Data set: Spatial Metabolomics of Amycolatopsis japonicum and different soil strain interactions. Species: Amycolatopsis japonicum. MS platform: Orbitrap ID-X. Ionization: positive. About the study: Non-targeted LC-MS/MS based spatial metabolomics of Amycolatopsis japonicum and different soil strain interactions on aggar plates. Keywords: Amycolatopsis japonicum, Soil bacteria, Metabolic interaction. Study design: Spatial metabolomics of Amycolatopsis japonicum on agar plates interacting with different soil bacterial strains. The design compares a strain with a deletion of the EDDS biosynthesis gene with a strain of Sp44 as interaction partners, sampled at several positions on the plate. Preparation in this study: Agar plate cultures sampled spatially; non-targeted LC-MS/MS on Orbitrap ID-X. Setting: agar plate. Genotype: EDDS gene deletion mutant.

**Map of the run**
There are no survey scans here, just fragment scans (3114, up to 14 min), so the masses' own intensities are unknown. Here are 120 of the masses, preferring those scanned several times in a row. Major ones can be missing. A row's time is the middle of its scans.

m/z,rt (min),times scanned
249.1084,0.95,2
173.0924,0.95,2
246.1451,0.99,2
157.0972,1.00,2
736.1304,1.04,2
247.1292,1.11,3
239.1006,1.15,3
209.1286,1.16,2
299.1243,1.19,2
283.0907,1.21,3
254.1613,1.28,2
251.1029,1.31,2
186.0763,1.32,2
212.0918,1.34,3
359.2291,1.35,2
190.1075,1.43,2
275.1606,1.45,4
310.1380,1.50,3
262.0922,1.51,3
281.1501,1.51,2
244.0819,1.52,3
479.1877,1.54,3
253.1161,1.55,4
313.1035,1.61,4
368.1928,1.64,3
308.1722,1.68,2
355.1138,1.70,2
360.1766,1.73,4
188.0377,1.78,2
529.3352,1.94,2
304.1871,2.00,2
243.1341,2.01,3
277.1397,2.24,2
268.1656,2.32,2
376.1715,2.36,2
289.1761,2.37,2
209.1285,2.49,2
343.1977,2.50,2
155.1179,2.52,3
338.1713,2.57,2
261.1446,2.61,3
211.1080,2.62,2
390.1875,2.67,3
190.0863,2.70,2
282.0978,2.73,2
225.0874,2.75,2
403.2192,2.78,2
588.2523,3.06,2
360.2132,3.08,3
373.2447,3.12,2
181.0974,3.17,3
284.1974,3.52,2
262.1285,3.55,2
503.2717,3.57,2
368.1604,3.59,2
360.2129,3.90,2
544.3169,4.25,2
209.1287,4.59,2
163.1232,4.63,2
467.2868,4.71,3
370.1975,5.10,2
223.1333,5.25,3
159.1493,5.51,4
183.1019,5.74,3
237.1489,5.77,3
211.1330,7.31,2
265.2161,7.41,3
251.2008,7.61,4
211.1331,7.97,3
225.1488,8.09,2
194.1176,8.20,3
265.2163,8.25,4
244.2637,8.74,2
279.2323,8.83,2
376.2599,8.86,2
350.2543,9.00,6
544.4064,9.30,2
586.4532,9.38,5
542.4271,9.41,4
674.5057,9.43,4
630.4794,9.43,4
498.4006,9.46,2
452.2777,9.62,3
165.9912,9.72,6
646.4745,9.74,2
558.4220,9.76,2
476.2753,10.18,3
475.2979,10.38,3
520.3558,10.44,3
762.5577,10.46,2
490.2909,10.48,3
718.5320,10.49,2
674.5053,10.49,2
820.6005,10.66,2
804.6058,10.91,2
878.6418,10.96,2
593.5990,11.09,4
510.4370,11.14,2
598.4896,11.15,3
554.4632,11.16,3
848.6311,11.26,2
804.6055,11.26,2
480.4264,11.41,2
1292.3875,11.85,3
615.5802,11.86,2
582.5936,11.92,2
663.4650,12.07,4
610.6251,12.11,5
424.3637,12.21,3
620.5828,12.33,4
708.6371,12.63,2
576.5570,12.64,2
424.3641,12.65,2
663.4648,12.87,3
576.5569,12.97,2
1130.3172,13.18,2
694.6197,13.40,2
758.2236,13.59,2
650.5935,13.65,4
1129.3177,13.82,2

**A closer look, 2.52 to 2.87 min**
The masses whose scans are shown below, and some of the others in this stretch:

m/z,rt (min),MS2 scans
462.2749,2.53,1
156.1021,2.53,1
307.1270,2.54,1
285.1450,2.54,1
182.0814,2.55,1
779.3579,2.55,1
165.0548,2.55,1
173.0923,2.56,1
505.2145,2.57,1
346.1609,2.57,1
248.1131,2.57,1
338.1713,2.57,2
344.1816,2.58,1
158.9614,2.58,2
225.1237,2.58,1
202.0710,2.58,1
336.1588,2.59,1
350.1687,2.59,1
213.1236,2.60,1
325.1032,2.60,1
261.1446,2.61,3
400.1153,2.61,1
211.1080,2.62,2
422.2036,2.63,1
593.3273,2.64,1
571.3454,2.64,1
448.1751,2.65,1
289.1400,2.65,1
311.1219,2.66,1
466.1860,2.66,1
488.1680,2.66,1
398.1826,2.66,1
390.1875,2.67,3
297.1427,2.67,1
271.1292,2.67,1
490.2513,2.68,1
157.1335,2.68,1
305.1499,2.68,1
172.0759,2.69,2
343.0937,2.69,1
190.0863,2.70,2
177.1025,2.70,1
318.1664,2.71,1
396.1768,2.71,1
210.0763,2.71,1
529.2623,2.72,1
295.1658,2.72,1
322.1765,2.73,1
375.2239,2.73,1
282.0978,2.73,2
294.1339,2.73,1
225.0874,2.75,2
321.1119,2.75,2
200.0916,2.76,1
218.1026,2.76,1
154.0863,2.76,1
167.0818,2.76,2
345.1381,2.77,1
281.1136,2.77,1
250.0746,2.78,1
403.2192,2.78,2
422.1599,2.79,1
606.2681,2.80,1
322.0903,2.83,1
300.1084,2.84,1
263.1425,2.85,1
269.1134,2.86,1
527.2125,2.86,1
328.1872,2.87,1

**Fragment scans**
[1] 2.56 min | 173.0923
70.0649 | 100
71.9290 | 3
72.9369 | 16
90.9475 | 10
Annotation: [M+H]+ of C7H12N2O3; a weak lead is H-pro-gly-oh, O=C(O)CNC(=O)C1CCCN1 or something close to it. (p = 0.60).
Annotated peaks:
  70.0649 = C4H8N+ (C3H5NO3 lost)

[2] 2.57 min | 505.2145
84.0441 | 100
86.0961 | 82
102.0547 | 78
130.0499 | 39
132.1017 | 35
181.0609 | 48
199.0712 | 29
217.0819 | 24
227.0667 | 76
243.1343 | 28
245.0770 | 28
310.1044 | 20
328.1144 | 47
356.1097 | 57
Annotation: C20H33N4O11+; most likely C20H32N4O11 as [M+H]+. No structure assigned. (p = 0.96). Likely class: Polypeptides.
Annotated peaks:
  84.0441 = C4H6NO+
  86.0961 = C5H12N+
  102.0547 = C4H8NO2+
  130.0499 = C5H8NO3+
  132.1017 = C6H14NO2+
  181.0609 = C8H9N2O3+
  199.0712 = C8H11N2O4+
  217.0819 = C8H13N2O5+
  227.0667 = C9H11N2O5+
  243.1343 = C11H19N2O4+
  245.0770 = C9H13N2O6+
  310.1044 = C15H18O7+•
  328.1144 = C13H18N3O7+ (C7H15NO4 lost)

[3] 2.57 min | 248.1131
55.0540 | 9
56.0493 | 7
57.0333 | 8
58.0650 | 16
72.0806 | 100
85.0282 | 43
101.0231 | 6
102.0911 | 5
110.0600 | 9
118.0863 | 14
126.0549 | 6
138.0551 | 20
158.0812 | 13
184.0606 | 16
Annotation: Ion formula C10H18NO6+; adduct and structure open. (p = 0.99). Likely class: Carboxylic acids and derivatives.
Annotated peaks:
  55.0540 = C4H7+ (C6H11NO6 lost)
  56.0493 = C3H6N+ (C7H12O6 lost)
  57.0333 = C3H5O+ (C7H13NO5 lost)
  58.0650 = C3H8N+ (C7H10O6 lost)
  72.0806 = C4H10N+ (C6H8O6 lost)
  85.0282 = C4H5O2+ (C6H13NO4 lost)
  101.0231 = C4H5O3+ (C6H13NO3 lost)
  102.0911 = C5H12NO+ (C5H6O5 lost)
  110.0600 = C6H8NO+ (C4H10O5 lost)
  118.0863 = C5H12NO2+ (C5H6O4 lost)
  126.0549 = C6H8NO2+ (C4H10O4 lost)
  138.0551 = C7H8NO2+
  158.0812 = C7H12NO3+ (C3H6O3 lost)
  184.0606 = C8H10NO4+

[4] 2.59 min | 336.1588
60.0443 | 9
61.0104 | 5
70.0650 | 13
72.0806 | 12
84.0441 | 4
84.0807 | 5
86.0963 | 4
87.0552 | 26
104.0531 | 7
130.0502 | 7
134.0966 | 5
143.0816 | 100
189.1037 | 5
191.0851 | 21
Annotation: [M+H]+ of C13H25N3O5S; a weak lead is Ser-Met-Val, CSCCC(NC(=O)C(N)CO)C(=O)NC(C(=O)O)C(C)C or something close to it. (p = 0.50).
Annotated peaks:
  60.0443 = C2H6NO+
  61.0104 = C2H5S+
  70.0650 = C4H8N+
  72.0806 = C4H10N+
  84.0441 = C4H6NO+
  84.0807 = C5H10N+
  86.0963 = C5H12N+
  87.0552 = C3H7N2O+
  104.0531 = C4H10NS+
  130.0502 = C5H8NO3+
  134.0966 = C9H12N+
  143.0816 = C6H11N2O2+ (C7H15NO3S lost)
  191.0851 = C7H15N2O2S+ (C6H11NO3 lost)
Chance of each structure for C13H25N3O5S [M+H]+:
  Ser-Met-Val, CSCCC(NC(=O)C(N)CO)C(=O)NC(C(=O)O)C(C)C: 42%
  none of these: 58%

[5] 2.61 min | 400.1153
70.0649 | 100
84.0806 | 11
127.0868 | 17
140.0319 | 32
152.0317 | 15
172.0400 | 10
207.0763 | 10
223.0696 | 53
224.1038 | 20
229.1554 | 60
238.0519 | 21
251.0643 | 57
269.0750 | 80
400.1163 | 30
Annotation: C14H23N3NaO7S+; most likely C14H23N3O7S as [M+Na]+. No structure assigned. (p = 0.91). Likely class: Carboxylic acids and derivatives. Another ion of the same compound would help confirm this.
Annotated peaks:
  70.0649 = C4H8N+
  84.0806 = C5H10N+
  127.0868 = C6H11N2O+
  140.0319 = C4H7NNaO3+
  152.0317 = C5H7NNaO3+
  207.0763 = C10H11N2O3+
  223.0696 = C8H12N2NaO4+ (C6H11NO3S lost)
  229.1554 = C11H21N2O3+ (C3H2NNaO4S lost)
  251.0643 = C9H12N2NaO5+ (C5H11NO2S lost)
  269.0750 = C9H14N2NaO6+ (C5H9NOS lost)
  400.1163 = precursor

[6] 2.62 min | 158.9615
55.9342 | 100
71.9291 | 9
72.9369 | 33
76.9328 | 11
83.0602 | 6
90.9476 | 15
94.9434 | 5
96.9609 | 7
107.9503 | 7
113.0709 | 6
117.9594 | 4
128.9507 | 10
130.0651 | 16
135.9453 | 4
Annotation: Likely salt cluster ion. (p = 0.80)

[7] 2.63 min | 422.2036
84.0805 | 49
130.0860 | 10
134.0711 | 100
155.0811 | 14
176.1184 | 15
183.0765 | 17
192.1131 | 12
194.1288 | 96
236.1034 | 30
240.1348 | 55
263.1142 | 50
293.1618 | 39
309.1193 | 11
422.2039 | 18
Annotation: By mass alone: 155.0811 C7H11N2O2+, 134.0711 C7H8N3+, 130.0860 C6H12NO2+, 84.0805 C5H10N+. Commonly read as 84.0805 (lysine or pipecolate immonium), though other structures fit. Formula candidates: C19H28N5O6+, score 0.45. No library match.

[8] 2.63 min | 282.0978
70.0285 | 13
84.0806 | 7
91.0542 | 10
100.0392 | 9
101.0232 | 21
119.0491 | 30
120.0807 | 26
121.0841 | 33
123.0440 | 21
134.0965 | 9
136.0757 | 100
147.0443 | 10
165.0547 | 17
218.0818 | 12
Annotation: Tentative composition C13H16NO6+. (p = 0.51). Likely class: Carboxylic acids and derivatives.
Annotated peaks:
  70.0285 = C3H4NO+
  84.0806 = C5H10N+ (C8H6O6 lost)
  91.0542 = C7H7+ (C6H9NO6 lost)
  100.0392 = C4H6NO2+ (C9H10O4 lost)
  101.0232 = C4H5O3+ (C9H11NO3 lost)
  119.0491 = C8H7O+ (C5H9NO5 lost)
  120.0807 = C8H10N+ (C5H6O6 lost)
  123.0440 = C7H7O2+ (C6H9NO4 lost)
  134.0965 = C9H12N+ (C4H4O6 lost)
  136.0757 = C8H10NO+ (C5H6O5 lost)
  147.0443 = C9H7O2+ (C4H9NO4 lost)
  165.0547 = C9H9O3+ (C4H7NO3 lost)
  218.0818 = C12H12NO3+ (CH2O2 + H2O lost)

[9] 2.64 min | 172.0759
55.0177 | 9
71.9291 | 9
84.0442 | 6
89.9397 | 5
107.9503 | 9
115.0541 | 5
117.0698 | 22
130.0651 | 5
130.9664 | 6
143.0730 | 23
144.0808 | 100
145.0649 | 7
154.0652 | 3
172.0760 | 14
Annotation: Ion formula C11H10NO+; adduct and structure open. (p = 1.00).
Annotated peaks:
  55.0177 = C3H3O+ (C8H7N lost)
  84.0442 = C4H6NO+ (C7H4 lost)
  115.0541 = C9H7+ (C2H3NO lost)
  117.0698 = C9H9+ (C2HNO lost)
  130.0651 = C9H8N+ (C2H2O lost)
  143.0730 = C10H9N+•
  144.0808 = C10H10N+ (CO lost)
  145.0649 = C10H9O+ (HCN lost)
  172.0760 = precursor

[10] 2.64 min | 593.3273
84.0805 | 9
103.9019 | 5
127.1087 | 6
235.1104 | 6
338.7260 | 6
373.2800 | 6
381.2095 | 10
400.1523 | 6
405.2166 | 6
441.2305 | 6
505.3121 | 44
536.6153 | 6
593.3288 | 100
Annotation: C26H46N6NaO8+; most likely C26H46N6O8 as [M+Na]+. No structure assigned. Another ion of the same compound would help confirm this. (p = 0.93).
Annotated peaks:
  84.0805 = C5H10N+
  235.1104 = C15H13N3+•
  373.2800 = C18H37N4O4+
  441.2305 = C18H34N4NaO7+ (C8H12N2O lost)
  593.3288 = precursor

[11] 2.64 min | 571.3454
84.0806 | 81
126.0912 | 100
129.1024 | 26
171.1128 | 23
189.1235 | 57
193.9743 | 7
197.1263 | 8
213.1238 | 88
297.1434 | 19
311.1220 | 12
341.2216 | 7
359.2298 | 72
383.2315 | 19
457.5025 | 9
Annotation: Appears at about the same time as scan 10, and together they fit one molecule, C26H46N6O8, as [M+Na]+ there and [M+H]+ here. That would make the ion C26H47N6O8+.
Annotated peaks:
  84.0806 = C5H10N+
  126.0912 = C7H12NO+
  129.1024 = C6H13N2O+
  171.1128 = C8H15N2O2+
  189.1235 = C8H17N2O3+
  213.1238 = C10H17N2O3+
  311.1220 = C12H17N5O5+•
  383.2315 = C23H31N2O3+
Chance of each structure for C26H46N6O8 [M+H]+:
  CC(=O)NCCCCC(NC(=O)C(CCCCNC(C)=O)NC(=O)C(CCCCNC(C)=O)NC(C)=O)C(=O)O: 49%
  2,6-bis(2,6-diacetamidohexanoylamino)hexanoic acid, CC(=O)NCCCCC(NC(C)=O)C(=O)NCCCCC(NC(=O)C(CCCCNC(C)=O)NC(C)=O)C(=O)O: 6%
  none of these: 45%

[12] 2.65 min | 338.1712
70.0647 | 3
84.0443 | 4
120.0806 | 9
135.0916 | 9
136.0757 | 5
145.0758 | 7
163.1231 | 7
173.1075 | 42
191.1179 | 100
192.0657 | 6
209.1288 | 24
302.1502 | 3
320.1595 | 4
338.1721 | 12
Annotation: Ion formula C16H24N3O5+; adduct and structure open. (p = 0.95). Likely class: Carboxylic acids and derivatives.
Annotated peaks:
  120.0806 = C8H10N+
  135.0916 = C8H11N2+
  136.0757 = C8H10NO+
  145.0758 = C9H9N2+ (C7H15NO5 lost)
  163.1231 = C10H15N2+ (C6H9NO5 lost)
  173.1075 = C11H13N2+ (C5H11NO5 lost)
  191.1179 = C11H15N2O+ (C5H9NO4 lost)
  192.0657 = C10H10NO3+ (C6H14N2O2 lost)
  209.1288 = C11H17N2O2+ (C5H7NO3 lost)
  320.1595 = C16H22N3O4+ (H2O lost)
  338.1721 = precursor

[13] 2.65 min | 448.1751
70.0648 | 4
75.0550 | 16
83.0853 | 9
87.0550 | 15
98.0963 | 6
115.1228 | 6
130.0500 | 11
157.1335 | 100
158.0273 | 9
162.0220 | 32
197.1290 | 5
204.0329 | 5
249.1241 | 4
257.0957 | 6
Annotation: By mass alone: 157.1335 C8H17N2O+, 130.0500 C5H8NO3+, 115.1228 C6H15N2+, 98.0963 C6H12N+, 87.0550 C3H7N2O+, 83.0853 C6H11+, 75.0550 C2H7N2O+. Formula candidates: C18H30N3O8S+, score 0.47. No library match.

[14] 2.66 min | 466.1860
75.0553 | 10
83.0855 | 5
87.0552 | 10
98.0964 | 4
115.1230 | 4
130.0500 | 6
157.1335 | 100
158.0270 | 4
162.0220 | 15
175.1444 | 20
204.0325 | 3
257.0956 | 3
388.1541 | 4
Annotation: Formula candidates: C18H32N3O9S+, score 0.65. Top candidate: [M+H]+ of C18H31N3O9S. Under C18H32N3O9S+: assigned product ions: 175.1444 C8H19N2O2+, 162.0220 C5H8NO3S+, 158.0270 C6H8NO2S+, 157.1335 C8H17N2O+, 130.0500 C5H8NO3+, 87.0552 C3H7N2O+, 83.0855 C6H11+, 75.0553 C2H7N2O+. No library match.

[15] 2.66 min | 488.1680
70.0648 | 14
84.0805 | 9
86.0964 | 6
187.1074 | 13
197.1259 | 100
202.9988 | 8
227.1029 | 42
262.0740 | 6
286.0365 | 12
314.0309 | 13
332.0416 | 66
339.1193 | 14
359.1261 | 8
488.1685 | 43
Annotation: By mass alone: 86.0964 C5H12N+, 84.0805 C5H10N+, 70.0648 C4H8N+. No formula scored well. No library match.

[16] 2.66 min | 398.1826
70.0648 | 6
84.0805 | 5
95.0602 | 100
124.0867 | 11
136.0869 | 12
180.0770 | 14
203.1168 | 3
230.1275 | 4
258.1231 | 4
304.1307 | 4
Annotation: C20H24N5O4+; most likely C20H23N5O4 as [M+H]+. No structure assigned. (p = 0.88).
Annotated peaks:
  70.0648 = C4H8N+
  84.0805 = C5H10N+
  95.0602 = C5H7N2+
  124.0867 = C6H10N3+
  136.0869 = C7H10N3+
  180.0770 = C8H10N3O2+

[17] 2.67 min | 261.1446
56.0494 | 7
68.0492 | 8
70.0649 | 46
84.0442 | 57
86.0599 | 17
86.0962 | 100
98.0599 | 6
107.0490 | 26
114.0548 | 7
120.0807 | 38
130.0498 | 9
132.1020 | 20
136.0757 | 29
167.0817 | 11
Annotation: Ion formula C11H21N2O5+; adduct and structure open. (p = 1.00). Likely class: Carboxylic acids and derivatives. Possibly formed in the source.
Annotated peaks:
  56.0494 = C3H6N+
  68.0492 = C4H6N+ (C7H15NO5 lost)
  70.0649 = C4H8N+ (C7H13NO5 lost)
  84.0442 = C4H6NO+ (C7H15NO4 lost)
  86.0599 = C4H8NO+ (C7H13NO4 lost)
  86.0962 = C5H12N+ (C6H9NO5 lost)
  98.0599 = C5H8NO+ (C6H13NO4 lost)
  107.0490 = C7H7O+
  114.0548 = C5H8NO2+ (C6H13NO3 lost)
  120.0807 = C8H10N+
  130.0498 = C5H8NO3+ (C6H13NO2 lost)
  132.1020 = C6H14NO2+ (C5H7NO3 lost)
  136.0757 = C8H10NO+
  167.0817 = C8H11N2O2+

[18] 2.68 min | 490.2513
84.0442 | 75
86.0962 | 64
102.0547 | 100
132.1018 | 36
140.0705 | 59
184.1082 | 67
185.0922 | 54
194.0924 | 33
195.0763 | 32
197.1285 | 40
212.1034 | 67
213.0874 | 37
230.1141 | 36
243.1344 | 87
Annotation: C20H36N5O9+; most likely C20H35N5O9 as [M+H]+. No structure assigned. (p = 1.00).
Annotated peaks:
  84.0442 = C4H6NO+
  86.0962 = C5H12N+
  102.0547 = C4H8NO2+
  132.1018 = C6H14NO2+
  140.0705 = C7H10NO2+
  184.1082 = C8H14N3O2+
  185.0922 = C8H13N2O3+
  194.0924 = C9H12N3O2+
  195.0763 = C9H11N2O3+
  197.1285 = C10H17N2O2+
  212.1034 = C9H14N3O3+
  213.0874 = C9H13N2O4+
  230.1141 = C9H16N3O4+
  243.1344 = C11H19N2O4+

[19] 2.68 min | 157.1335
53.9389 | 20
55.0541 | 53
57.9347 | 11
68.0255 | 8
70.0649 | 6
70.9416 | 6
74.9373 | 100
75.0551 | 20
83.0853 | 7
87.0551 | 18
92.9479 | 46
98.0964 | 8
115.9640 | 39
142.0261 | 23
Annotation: C8H17N2O+; most likely C8H16N2O as [M+H]+. No structure assigned. Some main peaks are unassigned, so the spectrum may be mixed.

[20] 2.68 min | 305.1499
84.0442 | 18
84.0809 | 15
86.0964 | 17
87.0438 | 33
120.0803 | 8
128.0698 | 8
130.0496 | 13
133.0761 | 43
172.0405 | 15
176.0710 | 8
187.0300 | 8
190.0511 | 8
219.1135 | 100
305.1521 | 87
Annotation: By mass alone: 133.0761 C8H9N2+, 130.0496 C5H8NO3+, 120.0803 C8H10N+, 87.0438 C4H7O2+, 86.0964 C5H12N+, 84.0809 C5H10N+, 84.0442 C4H6NO+. Commonly read as 86.0964 (leucine or isoleucine immonium), 84.0442 (glutamate or glutamine fragment), though other structures fit. No formula scored well. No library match.

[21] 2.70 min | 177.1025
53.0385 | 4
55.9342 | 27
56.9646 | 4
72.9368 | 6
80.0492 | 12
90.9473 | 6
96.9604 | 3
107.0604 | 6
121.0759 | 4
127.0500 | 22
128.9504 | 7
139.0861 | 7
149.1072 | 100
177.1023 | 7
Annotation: Tentative composition C10H13N2O+. (p = 0.73).
Annotated peaks:
  80.0492 = C5H6N+ (C5H7NO lost)
  107.0604 = C6H7N2+ (C4H6O lost)
  121.0759 = C7H9N2+ (C3H4O lost)
  139.0861 = C7H11N2O+ (C3H2 lost)
  149.1072 = C9H13N2+ (CO lost)
  177.1023 = precursor

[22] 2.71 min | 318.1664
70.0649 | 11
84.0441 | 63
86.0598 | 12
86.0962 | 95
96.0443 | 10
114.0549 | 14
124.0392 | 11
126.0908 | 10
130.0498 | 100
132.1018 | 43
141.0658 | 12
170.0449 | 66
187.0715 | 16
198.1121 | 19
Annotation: C13H24N3O6+; most likely C13H23N3O6 as [M+H]+. No structure assigned. (p = 0.99). Likely class: Carboxylic acids and derivatives.
Annotated peaks:
  70.0649 = C4H8N+
  84.0441 = C4H6NO+
  86.0598 = C4H8NO+
  86.0962 = C5H12N+
  96.0443 = C5H6NO+
  114.0549 = C5H8NO2+
  124.0392 = C6H6NO2+ (C7H18N2O4 lost)
  126.0908 = C7H12NO+ (C6H12N2O5 lost)
  130.0498 = C5H8NO3+ (C8H16N2O3 lost)
  132.1018 = C6H14NO2+ (C7H10N2O4 lost)
  141.0658 = C6H9N2O2+ (C7H15NO4 lost)
  170.0449 = C7H8NO4+ (C6H16N2O2 lost)
  187.0715 = C7H11N2O4+ (C6H13NO2 lost)
  198.1121 = C10H16NO3+ (C3H8N2O3 lost)
Chance of each structure for C13H23N3O6 [M+H]+:
  CC(C)CC(NC(=O)CCC(NC(=O)CN)C(=O)O)C(=O)O (in silico): 11%
  CCC(C)C(NC(=O)CCC(NC(=O)CN)C(=O)O)C(=O)O (in silico): 3%
  none of these: 86%

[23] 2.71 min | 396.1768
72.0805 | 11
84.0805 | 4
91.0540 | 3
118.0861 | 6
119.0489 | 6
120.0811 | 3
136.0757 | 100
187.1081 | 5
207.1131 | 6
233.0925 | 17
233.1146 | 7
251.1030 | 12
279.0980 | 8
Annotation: [M+H]+ of C18H25N3O7; a weak lead is Tyr-Asp-Val, CC(C)C(NC(=O)C(CC(=O)O)NC(=O)C(N)Cc1ccc(O)cc1)C(=O)O or something close to it. (p = 0.63).
Annotated peaks:
  72.0805 = C4H10N+
  84.0805 = C5H10N+
  118.0861 = C5H12NO2+
  119.0489 = C8H7O+
  136.0757 = C8H10NO+
  187.1081 = C8H15N2O3+
  207.1131 = C11H15N2O2+ (C7H11NO5 lost)
  233.0925 = C12H13N2O3+ (C6H13NO4 lost)
  251.1030 = C12H15N2O4+ (C6H11NO3 lost)
  279.0980 = C13H15N2O5+ (C5H11NO2 lost)

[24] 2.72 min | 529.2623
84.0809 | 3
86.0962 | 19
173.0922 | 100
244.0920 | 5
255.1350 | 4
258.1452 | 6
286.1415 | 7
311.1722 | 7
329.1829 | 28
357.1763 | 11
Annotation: C22H37N6O9+; most likely C22H36N6O9 as [M+H]+. No structure assigned. (p = 0.92). Likely class: Carboxylic acids and derivatives. This scan alone may not settle the call.
Annotated peaks:
  86.0962 = C5H12N+
  173.0922 = C7H13N2O3+
  244.0920 = C9H14N3O5+
  255.1350 = C13H15N6+
  258.1452 = C11H20N3O4+
  357.1763 = C15H25N4O6+ (C7H12N2O3 lost)

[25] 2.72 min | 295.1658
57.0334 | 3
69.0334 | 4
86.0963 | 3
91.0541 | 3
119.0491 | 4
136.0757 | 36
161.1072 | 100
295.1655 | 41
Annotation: C15H23N2O4+; most likely C15H22N2O4 as [M+H]+. No structure assigned. (p = 0.81).
Annotated peaks:
  69.0334 = C4H5O+
  136.0757 = C8H10NO+ (C7H13NO3 lost)
  161.1072 = C10H13N2+ (C5H10O4 lost)
  295.1655 = precursor
Chance of each structure for C15H22N2O4 [M+H]+:
  Cc1cc2nc(C)n(CC(O)C(O)C(O)CO)c2cc1C (in silico): 16%
  none of these: 84%

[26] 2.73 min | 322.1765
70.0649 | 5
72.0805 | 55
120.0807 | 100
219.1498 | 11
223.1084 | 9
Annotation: Likely Val-Phe-Gly, CC(C)C(N)C(=O)NC(Cc1ccccc1)C(=O)NCC(=O)O or a close isomer (C16H23N3O4, [M+H]+). (p = 0.73). Likely class: Polypeptides.
Annotated peaks:
  70.0649 = C4H8N+
  72.0805 = C4H10N+
  120.0807 = C8H10N+
  219.1498 = C13H19N2O+ (C3H5NO3 lost)
  223.1084 = C11H15N2O3+ (C5H9NO lost)

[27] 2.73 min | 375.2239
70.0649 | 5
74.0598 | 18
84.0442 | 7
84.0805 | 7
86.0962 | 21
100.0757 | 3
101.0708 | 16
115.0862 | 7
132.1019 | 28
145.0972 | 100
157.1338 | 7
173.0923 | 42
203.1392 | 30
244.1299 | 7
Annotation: C16H31N4O6+; most likely C16H30N4O6 as [M+H]+. No structure assigned. (p = 0.99). Likely class: Polypeptides.
Annotated peaks:
  70.0649 = C4H8N+
  74.0598 = C3H8NO+
  84.0442 = C4H6NO+
  84.0805 = C5H10N+
  86.0962 = C5H12N+
  101.0708 = C4H9N2O+
  115.0862 = C5H11N2O+
  132.1019 = C6H14NO2+
  145.0972 = C6H13N2O2+
  157.1338 = C8H17N2O+
  173.0923 = C7H13N2O3+
  203.1392 = C9H19N2O3+ (C7H12N2O3 lost)
  244.1299 = C10H18N3O4+ (C6H13NO2 lost)
Chance of each structure for C16H30N4O6 [M+H]+:
  CC(C)CC(NC(=O)C(C)NC(=O)C(C)NC(=O)C(N)C(C)O)C(=O)O (in silico): 7%
  CCC(C)C(NC(=O)C(C)NC(=O)C(C)NC(=O)C(N)C(C)O)C(=O)O (in silico): 4%
  CC(C)CC(NC(=O)C(C)NC(=O)C(N)C(C)O)C(=O)NC(C)C(=O)O: 3%
  none of these: 86%

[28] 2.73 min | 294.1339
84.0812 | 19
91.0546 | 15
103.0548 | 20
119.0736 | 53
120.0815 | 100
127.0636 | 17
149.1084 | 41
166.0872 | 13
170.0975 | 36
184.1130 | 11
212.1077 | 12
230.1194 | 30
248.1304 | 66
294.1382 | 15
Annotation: C15H20NO5+; most likely C15H19NO5 as [M+H]+. No structure assigned. This scan alone may not settle the call. (p = 0.72).
Annotated peaks:
  84.0812 = C5H10N+
  91.0546 = C7H7+
  103.0548 = C8H7+ (C7H13NO5 lost)
  119.0736 = C8H9N+•
  120.0815 = C8H10N+ (C7H10O5 lost)
  166.0872 = C9H12NO2+ (C6H8O3 lost)
  212.1077 = C14H14NO+

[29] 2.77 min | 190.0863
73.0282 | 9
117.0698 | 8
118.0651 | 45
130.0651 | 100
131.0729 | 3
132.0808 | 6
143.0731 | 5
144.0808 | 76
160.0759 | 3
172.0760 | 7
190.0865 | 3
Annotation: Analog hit: Indolelactic acid | O=C(O)C(O)Cc1c[nH]c2ccccc12 | [M+H]+ | delta -15.9949 | -O. Ion C11H12NO2+, neutral C11H11NO2. Likely change: one oxygen fewer (a deoxy form). The scaffold is a hypothesis.
Annotated peaks:
  117.0698 = C9H9+ (C2H3NO2 lost)
  118.0651 = C8H8N+ (C3H4O2 lost)
  130.0651 = C9H8N+ (C2H4O2 lost)
  132.0808 = C9H10N+ (C2H2O2 lost)
  144.0808 = C10H10N+ (CH2O2 lost)
  160.0759 = C10H10NO+ (CH2O lost)
  172.0760 = C11H10NO+ (H2O lost)
  190.0865 = precursor

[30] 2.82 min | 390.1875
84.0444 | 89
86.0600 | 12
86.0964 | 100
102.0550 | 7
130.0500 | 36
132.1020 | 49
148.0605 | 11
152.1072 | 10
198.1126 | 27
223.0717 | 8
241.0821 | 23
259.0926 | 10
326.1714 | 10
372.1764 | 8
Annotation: C16H28N3O8+; most likely C16H27N3O8 as [M+H]+. No structure assigned. (p = 1.00). Likely class: Carboxylic acids and derivatives.
Annotated peaks:
  84.0444 = C4H6NO+
  86.0600 = C4H8NO+
  86.0964 = C5H12N+
  102.0550 = C4H8NO2+
  130.0500 = C5H8NO3+
  132.1020 = C6H14NO2+
  148.0605 = C5H10NO4+
  152.1072 = C9H14NO+
  198.1126 = C10H16NO3+ (C6H12N2O5 lost)
  241.0821 = C10H13N2O5+ (C6H15NO3 lost)
  259.0926 = C10H15N2O6+ (C6H13NO2 lost)
  326.1714 = C15H24N3O5+ (CH2O2 + H2O lost)
  372.1764 = C16H26N3O7+ (H2O lost)

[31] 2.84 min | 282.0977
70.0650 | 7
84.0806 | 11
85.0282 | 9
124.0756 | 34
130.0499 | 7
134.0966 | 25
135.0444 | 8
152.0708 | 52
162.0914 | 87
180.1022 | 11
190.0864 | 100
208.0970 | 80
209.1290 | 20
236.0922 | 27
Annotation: Ion formula C13H16NO6+; adduct and structure open. (p = 0.99). Likely class: Carboxylic acids and derivatives.
Annotated peaks:
  70.0650 = C4H8N+
  84.0806 = C5H10N+ (C8H6O6 lost)
  85.0282 = C4H5O2+ (C9H11NO4 lost)
  124.0756 = C7H10NO+ (C6H6O5 lost)
  130.0499 = C5H8NO3+ (C8H8O3 lost)
  134.0966 = C9H12N+ (C4H4O6 lost)
  135.0444 = C8H7O2+ (C5H9NO4 lost)
  152.0708 = C8H10NO2+ (C5H6O4 lost)
  162.0914 = C10H12NO+ (C3H4O5 lost)
  180.1022 = C10H14NO2+ (C3H2O4 lost)
  190.0864 = C11H12NO2+ (C2H4O4 lost)
  208.0970 = C11H14NO3+ (C2H2O3 lost)
  236.0922 = C12H14NO4+ (CH2O2 lost)

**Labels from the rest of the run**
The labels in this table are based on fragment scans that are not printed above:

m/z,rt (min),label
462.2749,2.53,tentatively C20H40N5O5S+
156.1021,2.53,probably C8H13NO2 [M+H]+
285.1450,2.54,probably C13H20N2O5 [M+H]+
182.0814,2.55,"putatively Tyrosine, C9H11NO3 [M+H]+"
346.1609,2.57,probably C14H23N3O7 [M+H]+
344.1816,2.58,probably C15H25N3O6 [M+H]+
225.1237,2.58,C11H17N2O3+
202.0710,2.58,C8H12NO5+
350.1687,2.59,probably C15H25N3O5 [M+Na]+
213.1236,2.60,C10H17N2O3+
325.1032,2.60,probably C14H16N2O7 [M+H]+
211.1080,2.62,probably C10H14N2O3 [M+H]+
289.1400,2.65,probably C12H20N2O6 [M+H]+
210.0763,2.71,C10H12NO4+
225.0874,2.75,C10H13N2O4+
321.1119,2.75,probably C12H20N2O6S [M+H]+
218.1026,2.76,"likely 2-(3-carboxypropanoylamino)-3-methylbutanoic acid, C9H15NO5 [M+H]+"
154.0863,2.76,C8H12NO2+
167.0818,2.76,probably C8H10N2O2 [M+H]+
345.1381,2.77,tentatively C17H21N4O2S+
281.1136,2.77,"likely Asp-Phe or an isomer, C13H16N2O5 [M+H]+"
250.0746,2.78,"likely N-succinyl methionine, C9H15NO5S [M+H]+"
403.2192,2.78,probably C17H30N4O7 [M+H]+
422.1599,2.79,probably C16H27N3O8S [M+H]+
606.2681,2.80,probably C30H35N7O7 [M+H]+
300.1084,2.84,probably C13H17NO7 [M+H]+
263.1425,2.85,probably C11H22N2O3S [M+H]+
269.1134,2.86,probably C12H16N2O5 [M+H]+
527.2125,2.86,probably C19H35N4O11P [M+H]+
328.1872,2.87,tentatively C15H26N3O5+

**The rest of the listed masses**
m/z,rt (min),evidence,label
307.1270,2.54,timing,probably [M+Na]+ of the molecule that gives 285.1450 (C13H20N2O5)
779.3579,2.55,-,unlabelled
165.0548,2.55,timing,probably [M+H-NH3]+ of the molecule that gives 182.0814 (putatively Tyrosine)
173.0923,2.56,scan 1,"tentatively H-pro-gly-oh or an isomer, C7H12N2O3 [M+H]+"
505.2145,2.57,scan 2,probably C20H32N4O11 [M+H]+
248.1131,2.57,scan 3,C10H18NO6+
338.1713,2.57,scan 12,C16H24N3O5+
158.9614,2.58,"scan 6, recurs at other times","probably a salt cluster ion (perhaps background, or a peak's tail)"
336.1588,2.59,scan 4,"tentatively Ser-Met-Val or an isomer, C13H25N3O5S [M+H]+"
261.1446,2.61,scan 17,C11H21N2O5+
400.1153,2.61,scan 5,probably C14H23N3O7S [M+Na]+
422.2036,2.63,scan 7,unlabelled
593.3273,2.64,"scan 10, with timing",probably [M+Na]+ of the molecule that gives 571.3454 (C26H46N6O8)
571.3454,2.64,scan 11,probably C26H46N6O8 [M+H]+
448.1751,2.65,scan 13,unlabelled
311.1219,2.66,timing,probably [M+Na]+ of the molecule that gives 289.1400 (C12H20N2O6)
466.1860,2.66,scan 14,unlabelled
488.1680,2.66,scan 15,unlabelled
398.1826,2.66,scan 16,probably C20H23N5O4 [M+H]+
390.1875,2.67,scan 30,probably C16H27N3O8 [M+H]+
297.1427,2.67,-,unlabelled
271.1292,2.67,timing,probably [M+H-H2O]+ of the molecule that gives 289.1400 (C12H20N2O6)
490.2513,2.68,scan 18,probably C20H35N5O9 [M+H]+
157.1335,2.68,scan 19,probably C8H16N2O [M+H]+ (the spectrum may be mixed)
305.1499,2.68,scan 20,unlabelled
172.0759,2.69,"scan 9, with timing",probably [M+H-H2O]+ of the molecule that gives 190.0863 (C11H11NO2)
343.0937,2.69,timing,probably [M+Na]+ of the molecule that gives 321.1119 (C12H20N2O6S)
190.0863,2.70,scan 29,probably C11H11NO2 [M+H]+
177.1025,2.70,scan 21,tentatively C10H13N2O+
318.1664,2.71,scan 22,probably C13H23N3O6 [M+H]+
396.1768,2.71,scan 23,"tentatively Tyr-Asp-Val or an isomer, C18H25N3O7 [M+H]+"
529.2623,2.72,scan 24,probably C22H36N6O9 [M+H]+
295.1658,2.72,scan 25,probably C15H22N2O4 [M+H]+
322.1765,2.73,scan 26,"likely Val-Phe-Gly or an isomer, C16H23N3O4 [M+H]+"
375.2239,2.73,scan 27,probably C16H30N4O6 [M+H]+
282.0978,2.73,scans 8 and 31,tentatively C13H16NO6+
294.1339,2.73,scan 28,probably C15H19NO5 [M+H]+
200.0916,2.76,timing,probably [M+H-H2O]+ of the molecule that gives 218.1026 (C9H15NO5)
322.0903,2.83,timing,probably [M+Na]+ of the molecule that gives 300.1084 (C13H17NO7)

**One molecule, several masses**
- At 2.54 min, 2 masses probably come from one molecule, C13H20N2O5: 285.1450 [M+H]+ and 307.1270 [M+Na]+.
- At 2.55 min, 2 masses probably come from one molecule, putatively Tyrosine (C9H11NO3): 182.0814 [M+H]+ and 165.0548 [M+H-NH3]+.
- At 2.64 min, 2 masses probably come from one molecule, C26H46N6O8: 571.3454 [M+H]+ and 593.3273 [M+Na]+.
- At 2.65 min, 3 masses probably come from one molecule, C12H20N2O6: 289.1400 [M+H]+, 311.1219 [M+Na]+ and 271.1292 [M+H-H2O]+.
- At 2.70 min, 2 masses probably come from one molecule, C11H11NO2: 190.0863 [M+H]+ and 172.0759 [M+H-H2O]+.
- At 2.75 min, 2 masses probably come from one molecule, C12H20N2O6S: 321.1119 [M+H]+ and 343.0937 [M+Na]+.
- At 2.76 min, 2 masses probably come from one molecule, likely 2-(3-carboxypropanoylamino)-3-methylbutanoic acid (C9H15NO5): 218.1026 [M+H]+ and 200.0916 [M+H-H2O]+.
- At 2.84 min, 2 masses probably come from one molecule, C13H17NO7: 300.1084 [M+H]+ and 322.0903 [M+Na]+.